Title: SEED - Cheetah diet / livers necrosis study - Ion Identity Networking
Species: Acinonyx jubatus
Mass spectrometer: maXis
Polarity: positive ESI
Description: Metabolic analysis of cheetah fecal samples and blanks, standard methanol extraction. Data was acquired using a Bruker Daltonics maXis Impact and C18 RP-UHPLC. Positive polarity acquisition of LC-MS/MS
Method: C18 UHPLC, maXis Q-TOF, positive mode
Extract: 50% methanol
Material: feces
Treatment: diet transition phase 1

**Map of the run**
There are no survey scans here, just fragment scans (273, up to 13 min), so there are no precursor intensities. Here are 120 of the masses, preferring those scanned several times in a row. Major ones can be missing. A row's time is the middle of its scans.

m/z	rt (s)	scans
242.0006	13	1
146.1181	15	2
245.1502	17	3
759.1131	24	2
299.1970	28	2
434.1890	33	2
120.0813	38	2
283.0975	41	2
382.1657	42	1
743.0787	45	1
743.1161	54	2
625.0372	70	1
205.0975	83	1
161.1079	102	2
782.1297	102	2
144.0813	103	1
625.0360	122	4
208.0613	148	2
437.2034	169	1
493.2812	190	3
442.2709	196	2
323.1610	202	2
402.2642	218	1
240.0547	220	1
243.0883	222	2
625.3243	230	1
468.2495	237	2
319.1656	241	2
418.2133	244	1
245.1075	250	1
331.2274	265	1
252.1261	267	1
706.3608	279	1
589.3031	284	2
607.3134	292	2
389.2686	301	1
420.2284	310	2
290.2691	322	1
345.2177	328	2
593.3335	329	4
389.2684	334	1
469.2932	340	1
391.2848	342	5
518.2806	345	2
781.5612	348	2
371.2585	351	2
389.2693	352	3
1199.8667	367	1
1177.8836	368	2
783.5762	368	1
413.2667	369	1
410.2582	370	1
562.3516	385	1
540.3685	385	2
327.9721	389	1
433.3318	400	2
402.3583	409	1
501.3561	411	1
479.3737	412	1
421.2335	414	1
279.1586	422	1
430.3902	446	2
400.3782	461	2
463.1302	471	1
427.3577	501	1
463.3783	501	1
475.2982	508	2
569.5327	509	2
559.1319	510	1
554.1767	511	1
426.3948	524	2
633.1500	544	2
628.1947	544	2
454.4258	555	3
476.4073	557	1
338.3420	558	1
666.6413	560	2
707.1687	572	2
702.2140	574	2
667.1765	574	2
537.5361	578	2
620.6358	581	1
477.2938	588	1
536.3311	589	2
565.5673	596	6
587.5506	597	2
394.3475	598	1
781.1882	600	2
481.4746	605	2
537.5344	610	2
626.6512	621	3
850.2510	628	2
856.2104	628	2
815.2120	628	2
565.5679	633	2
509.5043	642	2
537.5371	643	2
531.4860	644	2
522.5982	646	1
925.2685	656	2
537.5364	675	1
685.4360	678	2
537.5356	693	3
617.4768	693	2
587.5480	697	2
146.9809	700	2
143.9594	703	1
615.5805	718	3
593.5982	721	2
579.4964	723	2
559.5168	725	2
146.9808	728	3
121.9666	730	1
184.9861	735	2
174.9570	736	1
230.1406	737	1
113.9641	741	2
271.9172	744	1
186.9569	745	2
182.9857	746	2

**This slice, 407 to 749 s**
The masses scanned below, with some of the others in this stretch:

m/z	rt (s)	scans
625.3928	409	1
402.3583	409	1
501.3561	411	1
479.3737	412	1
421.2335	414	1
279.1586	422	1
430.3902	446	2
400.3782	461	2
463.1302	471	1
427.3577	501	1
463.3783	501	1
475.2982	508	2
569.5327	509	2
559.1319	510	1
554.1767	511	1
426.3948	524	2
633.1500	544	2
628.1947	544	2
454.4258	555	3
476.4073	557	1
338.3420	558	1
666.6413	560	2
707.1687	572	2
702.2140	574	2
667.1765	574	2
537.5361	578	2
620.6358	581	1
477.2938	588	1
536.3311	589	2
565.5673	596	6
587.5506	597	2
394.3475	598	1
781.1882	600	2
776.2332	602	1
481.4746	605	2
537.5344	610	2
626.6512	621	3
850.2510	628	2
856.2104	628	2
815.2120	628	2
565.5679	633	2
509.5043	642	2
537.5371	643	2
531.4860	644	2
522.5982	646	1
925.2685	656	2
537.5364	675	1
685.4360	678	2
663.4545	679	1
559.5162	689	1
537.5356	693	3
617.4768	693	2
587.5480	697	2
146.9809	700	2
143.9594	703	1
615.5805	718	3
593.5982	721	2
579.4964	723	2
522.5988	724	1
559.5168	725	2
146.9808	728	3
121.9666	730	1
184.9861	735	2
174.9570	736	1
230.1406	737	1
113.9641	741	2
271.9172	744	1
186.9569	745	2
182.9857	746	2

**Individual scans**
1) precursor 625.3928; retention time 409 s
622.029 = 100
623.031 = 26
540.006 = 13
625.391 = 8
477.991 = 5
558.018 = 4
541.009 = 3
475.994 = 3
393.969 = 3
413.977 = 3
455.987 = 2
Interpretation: Best ion formula, uncertain: C34H57O10+. This spectrum alone may not be enough to confirm it. Some main peaks are unassigned, so the spectrum may be mixed.

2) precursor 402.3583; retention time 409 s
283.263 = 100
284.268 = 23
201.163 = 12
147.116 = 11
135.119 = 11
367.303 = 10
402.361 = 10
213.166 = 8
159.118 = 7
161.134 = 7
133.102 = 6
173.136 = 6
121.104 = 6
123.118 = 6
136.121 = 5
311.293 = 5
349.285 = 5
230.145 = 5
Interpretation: Best ion formula, uncertain: C23H48NO4+.

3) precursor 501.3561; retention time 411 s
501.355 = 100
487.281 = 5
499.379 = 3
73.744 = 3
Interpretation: The ion is C29H50NaO5+. Another ion of the same compound would help confirm this.

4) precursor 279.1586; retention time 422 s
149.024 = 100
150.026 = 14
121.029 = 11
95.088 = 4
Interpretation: Ion C16H23O4+, likely [M+H]+ of C16H22O4; structure open. Class: Benzene and substituted derivatives.
Candidates for C16H22O4 [M+H]+, with the chance of each:
  Dibutyl phthalate, CCCCOC(=O)c1ccccc1C(=O)OCCCC 0.32
  Diisobutyl phthalate, CC(C)COC(=O)c1ccccc1C(=O)OCC(C)C 0.06
  Octyl hydrogen phthalate, CCCCCCCCOC(=O)c1ccccc1C(=O)O 0.06
  something else 0.56
Peak assignments:
  m/z 149.024 C8H5O3+
  m/z 121.029 C7H5O2+

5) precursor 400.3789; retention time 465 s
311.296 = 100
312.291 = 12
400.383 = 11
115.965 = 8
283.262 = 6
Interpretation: Best ion formula, uncertain: C24H50NO3+.
Candidates for C24H50NO3 [M]+, with the chance of each:
  2-hydroxyethyl-dimethyl-(2-octadecanoyloxyethyl)azanium, CCCCCCCCCCCCCCCCCC(=O)OCC[N+](C)(C)CCO 0.45
  something else 0.55
Peak assignments:
  m/z 400.383 precursor
  m/z 312.291 C19H38NO2+ (C5H12O lost)
  m/z 311.296 C20H39O2+ (C4H11NO lost)

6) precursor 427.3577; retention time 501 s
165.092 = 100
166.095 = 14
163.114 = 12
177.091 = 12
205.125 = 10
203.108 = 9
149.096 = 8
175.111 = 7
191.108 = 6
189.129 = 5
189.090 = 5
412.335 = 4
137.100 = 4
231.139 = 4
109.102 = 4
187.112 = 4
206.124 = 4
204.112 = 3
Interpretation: Ion C29H47O2+, likely [M+H]+ of C29H46O2; structure open. Class: Prenol lipids. This scan alone may not settle the call.
Peak assignments:
  m/z 231.139 C15H19O2+
  m/z 203.108 C13H15O2+
  m/z 191.108 C12H15O2+
  m/z 177.091 C11H13O2+
  m/z 165.092 C10H13O2+
  m/z 149.096 C10H13O+

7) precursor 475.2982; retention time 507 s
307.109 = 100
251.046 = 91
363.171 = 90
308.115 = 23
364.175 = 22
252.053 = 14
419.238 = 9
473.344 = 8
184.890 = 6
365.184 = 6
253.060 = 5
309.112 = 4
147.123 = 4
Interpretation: Best ion formula, uncertain: C28H44O4P+. This spectrum alone may not be enough to confirm it.

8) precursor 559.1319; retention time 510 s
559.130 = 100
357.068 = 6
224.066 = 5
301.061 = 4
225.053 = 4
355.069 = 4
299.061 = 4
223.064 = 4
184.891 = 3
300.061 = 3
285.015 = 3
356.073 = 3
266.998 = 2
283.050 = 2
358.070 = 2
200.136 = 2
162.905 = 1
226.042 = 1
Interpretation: Reads as siloxane background ion. This scan alone may not settle the call.

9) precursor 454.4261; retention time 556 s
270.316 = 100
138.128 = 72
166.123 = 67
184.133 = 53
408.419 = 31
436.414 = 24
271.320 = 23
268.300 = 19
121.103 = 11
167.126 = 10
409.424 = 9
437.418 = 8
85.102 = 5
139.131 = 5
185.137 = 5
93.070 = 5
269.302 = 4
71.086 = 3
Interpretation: Tentatively 10-(octadecylamino)-10-oxodecanoic acid, CCCCCCCCCCCCCCCCCCNC(=O)CCCCCCCCC(=O)O or a related isomer (C28H55NO3, [M+H]+). Class: Fatty Acyls.
Peak assignments:
  m/z 270.316 C18H40N+
  m/z 268.300 C18H38N+
  m/z 184.133 C10H18NO2+
  m/z 166.123 C10H16NO+
  m/z 138.128 C9H16N+
  m/z 93.070 C7H9+
  m/z 85.102 C6H13+

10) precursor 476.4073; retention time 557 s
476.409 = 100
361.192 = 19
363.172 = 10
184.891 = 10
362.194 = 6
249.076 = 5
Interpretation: Elutes with scan 9, and together they fit one molecule, C28H55NO3, as [M+H]+ there and [M+Na]+ here. So this ion is probably C28H55NNaO3+.

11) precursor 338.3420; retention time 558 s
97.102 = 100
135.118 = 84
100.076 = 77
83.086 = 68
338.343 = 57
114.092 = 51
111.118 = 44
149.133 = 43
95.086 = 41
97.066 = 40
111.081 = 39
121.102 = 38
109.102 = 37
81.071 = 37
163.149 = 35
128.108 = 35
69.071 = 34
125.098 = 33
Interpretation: Ion C22H44NO+, likely [M+H]+ of C22H43NO; structure open. Class: Fatty Acyls.
Peak assignments:
  m/z 338.343 precursor
  m/z 163.149 C12H19+
  m/z 149.133 C11H17+
  m/z 135.118 C10H15+
  m/z 128.108 C7H14NO+
  m/z 125.098 C8H13O+
  m/z 121.102 C9H13+
  m/z 114.092 C6H12NO+
  m/z 111.118 C8H15+
  m/z 111.081 C7H11O+
  m/z 109.102 C8H13+
  m/z 100.076 C5H10NO+
  m/z 97.102 C7H13+
  m/z 97.066 C6H9O+
  m/z 95.086 C7H11+
  m/z 83.086 C6H11+
  m/z 81.071 C6H9+
  m/z 69.071 C5H9+

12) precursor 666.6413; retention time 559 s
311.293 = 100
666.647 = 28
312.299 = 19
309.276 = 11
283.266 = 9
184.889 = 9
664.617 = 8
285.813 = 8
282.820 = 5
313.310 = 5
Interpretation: Reads as siloxane background ion. This scan alone may not settle the call.

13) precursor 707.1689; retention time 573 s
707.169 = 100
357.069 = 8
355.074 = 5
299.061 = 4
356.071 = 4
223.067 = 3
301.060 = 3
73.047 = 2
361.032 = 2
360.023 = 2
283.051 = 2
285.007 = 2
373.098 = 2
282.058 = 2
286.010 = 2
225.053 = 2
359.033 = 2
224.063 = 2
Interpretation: Reads as siloxane background ion. This scan alone may not settle the call.

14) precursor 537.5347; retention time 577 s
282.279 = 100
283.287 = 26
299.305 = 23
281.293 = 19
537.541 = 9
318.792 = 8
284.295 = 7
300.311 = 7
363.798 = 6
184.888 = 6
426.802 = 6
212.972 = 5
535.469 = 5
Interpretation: Tentatively N-[2-(hexadecanoylamino)ethyl]hexadecanamide, CCCCCCCCCCCCCCCC(=O)NCCNC(=O)CCCCCCCCCCCCCCC or a related isomer (C34H68N2O2, [M+H]+). Class: Fatty Acyls. This scan alone may not settle the call.
Peak assignments:
  m/z 537.541 precursor
  m/z 284.295 C18H38NO+
  m/z 282.279 C18H36NO+

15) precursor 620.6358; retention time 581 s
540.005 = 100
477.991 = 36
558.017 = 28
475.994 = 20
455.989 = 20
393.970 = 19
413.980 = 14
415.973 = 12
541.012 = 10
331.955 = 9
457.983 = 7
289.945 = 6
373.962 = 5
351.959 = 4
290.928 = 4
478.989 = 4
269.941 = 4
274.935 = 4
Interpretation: Reads as inorganic or metal-containing ion.

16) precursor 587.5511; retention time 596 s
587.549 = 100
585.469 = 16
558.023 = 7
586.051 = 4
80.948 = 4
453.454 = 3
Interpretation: The ion is C36H72N2NaO2+. Another ion of the same compound would help confirm this.

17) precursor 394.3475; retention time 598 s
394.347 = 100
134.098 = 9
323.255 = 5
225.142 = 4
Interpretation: Best ion formula, uncertain: C28H44N+.

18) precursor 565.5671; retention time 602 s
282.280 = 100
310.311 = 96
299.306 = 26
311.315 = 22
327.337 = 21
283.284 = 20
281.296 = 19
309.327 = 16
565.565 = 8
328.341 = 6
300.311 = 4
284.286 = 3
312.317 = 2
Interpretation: Likely N-[2-(hexadecanoylamino)ethyl]octadecanamide, CCCCCCCCCCCCCCCCCC(=O)NCCNC(=O)CCCCCCCCCCCCCCC or a close isomer (C36H72N2O2, [M+H]+). Class: Fatty Acyls.
Peak assignments:
  m/z 565.565 precursor
  m/z 327.337 C20H43N2O+
  m/z 310.311 C20H40NO+
  m/z 309.327 C20H41N2+
  m/z 299.306 C18H39N2O+
  m/z 282.280 C18H36NO+
  m/z 281.296 C18H37N2+

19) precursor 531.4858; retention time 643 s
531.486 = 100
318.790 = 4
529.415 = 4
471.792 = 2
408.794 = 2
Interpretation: The ion is C32H64N2NaO2+. Another ion of the same compound would help confirm this.

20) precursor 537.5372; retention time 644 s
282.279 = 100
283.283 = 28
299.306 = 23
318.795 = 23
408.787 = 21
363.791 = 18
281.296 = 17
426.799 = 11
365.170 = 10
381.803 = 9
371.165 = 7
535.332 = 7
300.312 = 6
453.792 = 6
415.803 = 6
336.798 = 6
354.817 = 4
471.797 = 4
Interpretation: Tentatively N-[2-(hexadecanoylamino)ethyl]hexadecanamide, CCCCCCCCCCCCCCCC(=O)NCCNC(=O)CCCCCCCCCCCCCCC or a related isomer (C34H68N2O2, [M+H]+). Class: Fatty Acyls.
Peak assignments:
  m/z 299.306 C18H39N2O+
  m/z 282.279 C18H36NO+
  m/z 281.296 C18H37N2+

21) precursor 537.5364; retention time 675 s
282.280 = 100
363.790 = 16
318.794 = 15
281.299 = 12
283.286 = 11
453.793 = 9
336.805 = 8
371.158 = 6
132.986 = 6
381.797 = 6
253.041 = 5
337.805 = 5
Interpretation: Tentatively N-[2-(hexadecanoylamino)ethyl]hexadecanamide, CCCCCCCCCCCCCCCC(=O)NCCNC(=O)CCCCCCCCCCCCCCC or a related isomer (C34H68N2O2, [M+H]+). Class: Fatty Acyls.
Peak assignments:
  m/z 282.280 C18H36NO+

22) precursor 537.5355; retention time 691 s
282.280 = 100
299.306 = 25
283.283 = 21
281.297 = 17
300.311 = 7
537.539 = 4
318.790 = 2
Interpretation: Tentatively N-[2-(hexadecanoylamino)ethyl]hexadecanamide, CCCCCCCCCCCCCCCC(=O)NCCNC(=O)CCCCCCCCCCCCCCC or a related isomer (C34H68N2O2, [M+H]+). This scan alone may not settle the call.
Peak assignments:
  m/z 537.539 precursor
  m/z 299.306 C18H39N2O+
  m/z 282.280 C18H36NO+
  m/z 281.297 C18H37N2+

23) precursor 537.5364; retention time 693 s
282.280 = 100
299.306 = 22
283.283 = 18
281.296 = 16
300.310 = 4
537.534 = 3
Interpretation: Tentatively N-[2-(hexadecanoylamino)ethyl]hexadecanamide, CCCCCCCCCCCCCCCC(=O)NCCNC(=O)CCCCCCCCCCCCCCC or a related isomer (C34H68N2O2, [M+H]+). Class: Fatty Acyls.
Peak assignments:
  m/z 537.534 precursor
  m/z 299.306 C18H39N2O+
  m/z 282.280 C18H36NO+
  m/z 281.296 C18H37N2+

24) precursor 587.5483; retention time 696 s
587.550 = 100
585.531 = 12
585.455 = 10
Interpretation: Reads as inorganic or metal-containing ion. This scan alone may not settle the call.

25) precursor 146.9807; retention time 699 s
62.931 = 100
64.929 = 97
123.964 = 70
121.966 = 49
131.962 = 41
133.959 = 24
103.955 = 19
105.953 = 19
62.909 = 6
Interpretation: Reads as inorganic or metal-containing ion.

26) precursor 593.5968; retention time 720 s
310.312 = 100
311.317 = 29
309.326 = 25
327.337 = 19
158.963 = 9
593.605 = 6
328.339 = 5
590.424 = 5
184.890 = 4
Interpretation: Likely CCCCCCCCCCCCCCCCCC(=O)NCCNC(=O)CCCCCCCCCCCCCCCCC or a close isomer (C38H76N2O2, [M+H]+). Class: Fatty Acyls.
Peak assignments:
  m/z 593.605 precursor
  m/z 327.337 C20H43N2O+
  m/z 310.312 C20H40NO+
  m/z 309.326 C20H41N2+

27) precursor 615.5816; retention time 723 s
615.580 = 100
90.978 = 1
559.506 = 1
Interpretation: Comes out with scan 26, and the two masses fit one molecule, C38H76N2O2, as [M+H]+ there and [M+Na]+ here. From this scan alone: Reads as inorganic or metal-containing ion. This scan alone may not settle the call.

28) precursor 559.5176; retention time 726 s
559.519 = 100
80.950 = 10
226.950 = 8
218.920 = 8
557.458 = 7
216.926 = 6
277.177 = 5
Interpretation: Reads as inorganic or metal-containing ion.

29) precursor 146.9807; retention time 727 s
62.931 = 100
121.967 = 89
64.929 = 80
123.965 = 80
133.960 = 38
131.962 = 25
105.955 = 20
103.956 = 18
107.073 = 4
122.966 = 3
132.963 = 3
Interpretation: Reads as inorganic or metal-containing ion.

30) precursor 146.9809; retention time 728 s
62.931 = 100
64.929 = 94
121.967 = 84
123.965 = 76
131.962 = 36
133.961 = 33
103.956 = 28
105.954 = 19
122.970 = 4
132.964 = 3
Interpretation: Reads as inorganic or metal-containing ion.

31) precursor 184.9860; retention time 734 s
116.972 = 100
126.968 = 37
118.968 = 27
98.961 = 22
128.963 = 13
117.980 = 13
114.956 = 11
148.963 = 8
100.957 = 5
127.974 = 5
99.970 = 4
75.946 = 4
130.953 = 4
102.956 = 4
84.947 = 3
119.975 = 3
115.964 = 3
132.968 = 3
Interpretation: Reads as inorganic or metal-containing ion.

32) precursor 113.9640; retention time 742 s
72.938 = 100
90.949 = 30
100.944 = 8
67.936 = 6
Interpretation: Probably not a sample metabolite as such: iron adduct ion, FeC2H4NO+.

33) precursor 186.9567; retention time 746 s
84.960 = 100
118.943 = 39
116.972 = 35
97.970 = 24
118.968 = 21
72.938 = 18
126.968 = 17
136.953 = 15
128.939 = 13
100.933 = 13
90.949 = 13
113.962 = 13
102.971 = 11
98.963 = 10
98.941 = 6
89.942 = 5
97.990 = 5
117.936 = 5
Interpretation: Reads as inorganic or metal-containing ion.

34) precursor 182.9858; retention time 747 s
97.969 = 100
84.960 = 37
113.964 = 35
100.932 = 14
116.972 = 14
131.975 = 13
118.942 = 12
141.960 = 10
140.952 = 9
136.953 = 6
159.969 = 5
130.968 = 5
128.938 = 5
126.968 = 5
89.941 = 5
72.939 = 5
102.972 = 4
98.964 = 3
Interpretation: Reads as inorganic or metal-containing ion.

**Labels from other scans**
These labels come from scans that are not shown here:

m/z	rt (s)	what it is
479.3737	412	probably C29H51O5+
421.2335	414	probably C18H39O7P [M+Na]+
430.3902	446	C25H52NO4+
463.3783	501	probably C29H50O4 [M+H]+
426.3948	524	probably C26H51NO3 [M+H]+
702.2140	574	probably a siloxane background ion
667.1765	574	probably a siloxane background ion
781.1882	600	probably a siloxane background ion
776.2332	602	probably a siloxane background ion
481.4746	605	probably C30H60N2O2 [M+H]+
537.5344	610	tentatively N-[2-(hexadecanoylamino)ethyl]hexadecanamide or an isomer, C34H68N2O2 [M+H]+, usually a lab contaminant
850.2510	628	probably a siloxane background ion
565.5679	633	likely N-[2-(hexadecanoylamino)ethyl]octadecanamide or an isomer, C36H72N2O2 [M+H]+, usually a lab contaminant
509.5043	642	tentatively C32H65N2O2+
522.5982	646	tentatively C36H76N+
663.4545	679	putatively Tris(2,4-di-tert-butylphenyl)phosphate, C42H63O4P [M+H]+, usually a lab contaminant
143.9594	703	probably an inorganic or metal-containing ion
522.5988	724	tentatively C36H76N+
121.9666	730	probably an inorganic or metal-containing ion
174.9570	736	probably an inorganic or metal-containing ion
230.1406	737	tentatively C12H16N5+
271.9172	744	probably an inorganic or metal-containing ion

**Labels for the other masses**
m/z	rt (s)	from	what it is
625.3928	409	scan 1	tentatively C34H57O10+ (the spectrum may be mixed)
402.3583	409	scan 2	tentatively C23H48NO4+
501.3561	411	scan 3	probably C29H50NaO5+
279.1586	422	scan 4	probably C16H22O4 [M+H]+
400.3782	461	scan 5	tentatively C24H50NO3+
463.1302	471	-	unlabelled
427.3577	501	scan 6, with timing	probably [M+H-2H2O]+ of the molecule that gives 463.3783 (C29H50O4)
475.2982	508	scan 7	tentatively C28H44O4P+
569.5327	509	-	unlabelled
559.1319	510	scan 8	probably a siloxane background ion
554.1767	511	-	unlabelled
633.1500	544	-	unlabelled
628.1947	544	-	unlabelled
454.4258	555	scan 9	tentatively 10-(octadecylamino)-10-oxodecanoic acid or an isomer, C28H55NO3 [M+H]+, usually a lab contaminant
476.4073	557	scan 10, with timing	probably [M+Na]+ of the molecule that gives 454.4258 (tentatively 10-(octadecylamino)-10-oxodecanoic acid or an isomer), usually a lab contaminant
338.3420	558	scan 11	probably C22H43NO [M+H]+
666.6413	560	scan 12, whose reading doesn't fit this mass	unlabelled
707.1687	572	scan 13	probably a siloxane background ion
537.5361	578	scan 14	tentatively N-[2-(hexadecanoylamino)ethyl]hexadecanamide or an isomer, C34H68N2O2 [M+H]+, usually a lab contaminant
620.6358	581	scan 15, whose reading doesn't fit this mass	unlabelled
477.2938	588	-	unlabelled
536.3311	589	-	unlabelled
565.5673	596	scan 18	likely N-[2-(hexadecanoylamino)ethyl]octadecanamide or an isomer, C36H72N2O2 [M+H]+, usually a lab contaminant
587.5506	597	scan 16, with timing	probably [M+Na]+ of the molecule that gives 565.5673 (likely N-[2-(hexadecanoylamino)ethyl]octadecanamide or an isomer), usually a lab contaminant
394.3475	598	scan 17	tentatively C28H44N+
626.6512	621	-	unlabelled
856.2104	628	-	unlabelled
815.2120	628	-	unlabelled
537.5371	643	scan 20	tentatively N-[2-(hexadecanoylamino)ethyl]hexadecanamide or an isomer, C34H68N2O2 [M+H]+, usually a lab contaminant
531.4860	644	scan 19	probably C32H64N2NaO2+
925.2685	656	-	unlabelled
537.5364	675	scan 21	tentatively N-[2-(hexadecanoylamino)ethyl]hexadecanamide or an isomer, C34H68N2O2 [M+H]+, usually a lab contaminant
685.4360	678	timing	probably [M+Na]+ of the molecule that gives 663.4545 (putatively Tris(2,4-di-tert-butylphenyl)phosphate), usually a lab contaminant
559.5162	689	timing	probably [M+Na]+ of the molecule that gives 537.5356 (tentatively N-[2-(hexadecanoylamino)ethyl]hexadecanamide or an isomer), usually a lab contaminant
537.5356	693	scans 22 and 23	tentatively N-[2-(hexadecanoylamino)ethyl]hexadecanamide or an isomer, C34H68N2O2 [M+H]+, usually a lab contaminant
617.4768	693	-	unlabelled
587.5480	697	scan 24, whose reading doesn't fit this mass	unlabelled
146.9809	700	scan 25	probably an inorganic or metal-containing ion
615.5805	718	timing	probably [M+Na]+ of the molecule that gives 593.5982 (C38H76N2O2), usually a lab contaminant
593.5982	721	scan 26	likely CCCCCCCCCCCCCCCCCC(=O)NCCNC(=O)CCCCCCCCCCCCCCCCC or an isomer, C38H76N2O2 [M+H]+, usually a lab contaminant
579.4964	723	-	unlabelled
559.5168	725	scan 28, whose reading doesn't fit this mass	unlabelled
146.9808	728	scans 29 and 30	probably an inorganic or metal-containing ion
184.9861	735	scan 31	probably an inorganic or metal-containing ion
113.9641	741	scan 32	probably an iron adduct ion
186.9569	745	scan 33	probably an inorganic or metal-containing ion
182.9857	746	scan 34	probably an inorganic or metal-containing ion

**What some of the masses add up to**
- At 501 s, 2 masses probably come from one molecule, C29H50O4: 463.3783 [M+H]+ and 427.3577 [M+H-2H2O]+.
- At 555 s, 2 masses probably come from one molecule, tentatively 10-(octadecylamino)-10-oxodecanoic acid or an isomer (C28H55NO3), usually a lab contaminant: 454.4258 [M+H]+ and 476.4073 [M+Na]+.
- At 596 s, 2 masses probably come from one molecule, likely N-[2-(hexadecanoylamino)ethyl]octadecanamide or an isomer (C36H72N2O2), usually a lab contaminant: 565.5673 [M+H]+ and 587.5506 [M+Na]+.
- At 679 s, 2 masses probably come from one molecule, putatively Tris(2,4-di-tert-butylphenyl)phosphate (C42H63O4P), usually a lab contaminant: 663.4545 [M+H]+ and 685.4360 [M+Na]+.
- At 693 s, 2 masses probably come from one molecule, tentatively N-[2-(hexadecanoylamino)ethyl]hexadecanamide or an isomer (C34H68N2O2), usually a lab contaminant: 537.5356 [M+H]+ and 559.5162 [M+Na]+.
- At 721 s, 2 masses probably come from one molecule, likely CCCCCCCCCCCCCCCCCC(=O)NCCNC(=O)CCCCCCCCCCCCCCCCC or an isomer (C38H76N2O2), usually a lab contaminant: 593.5982 [M+H]+ and 615.5805 [M+Na]+.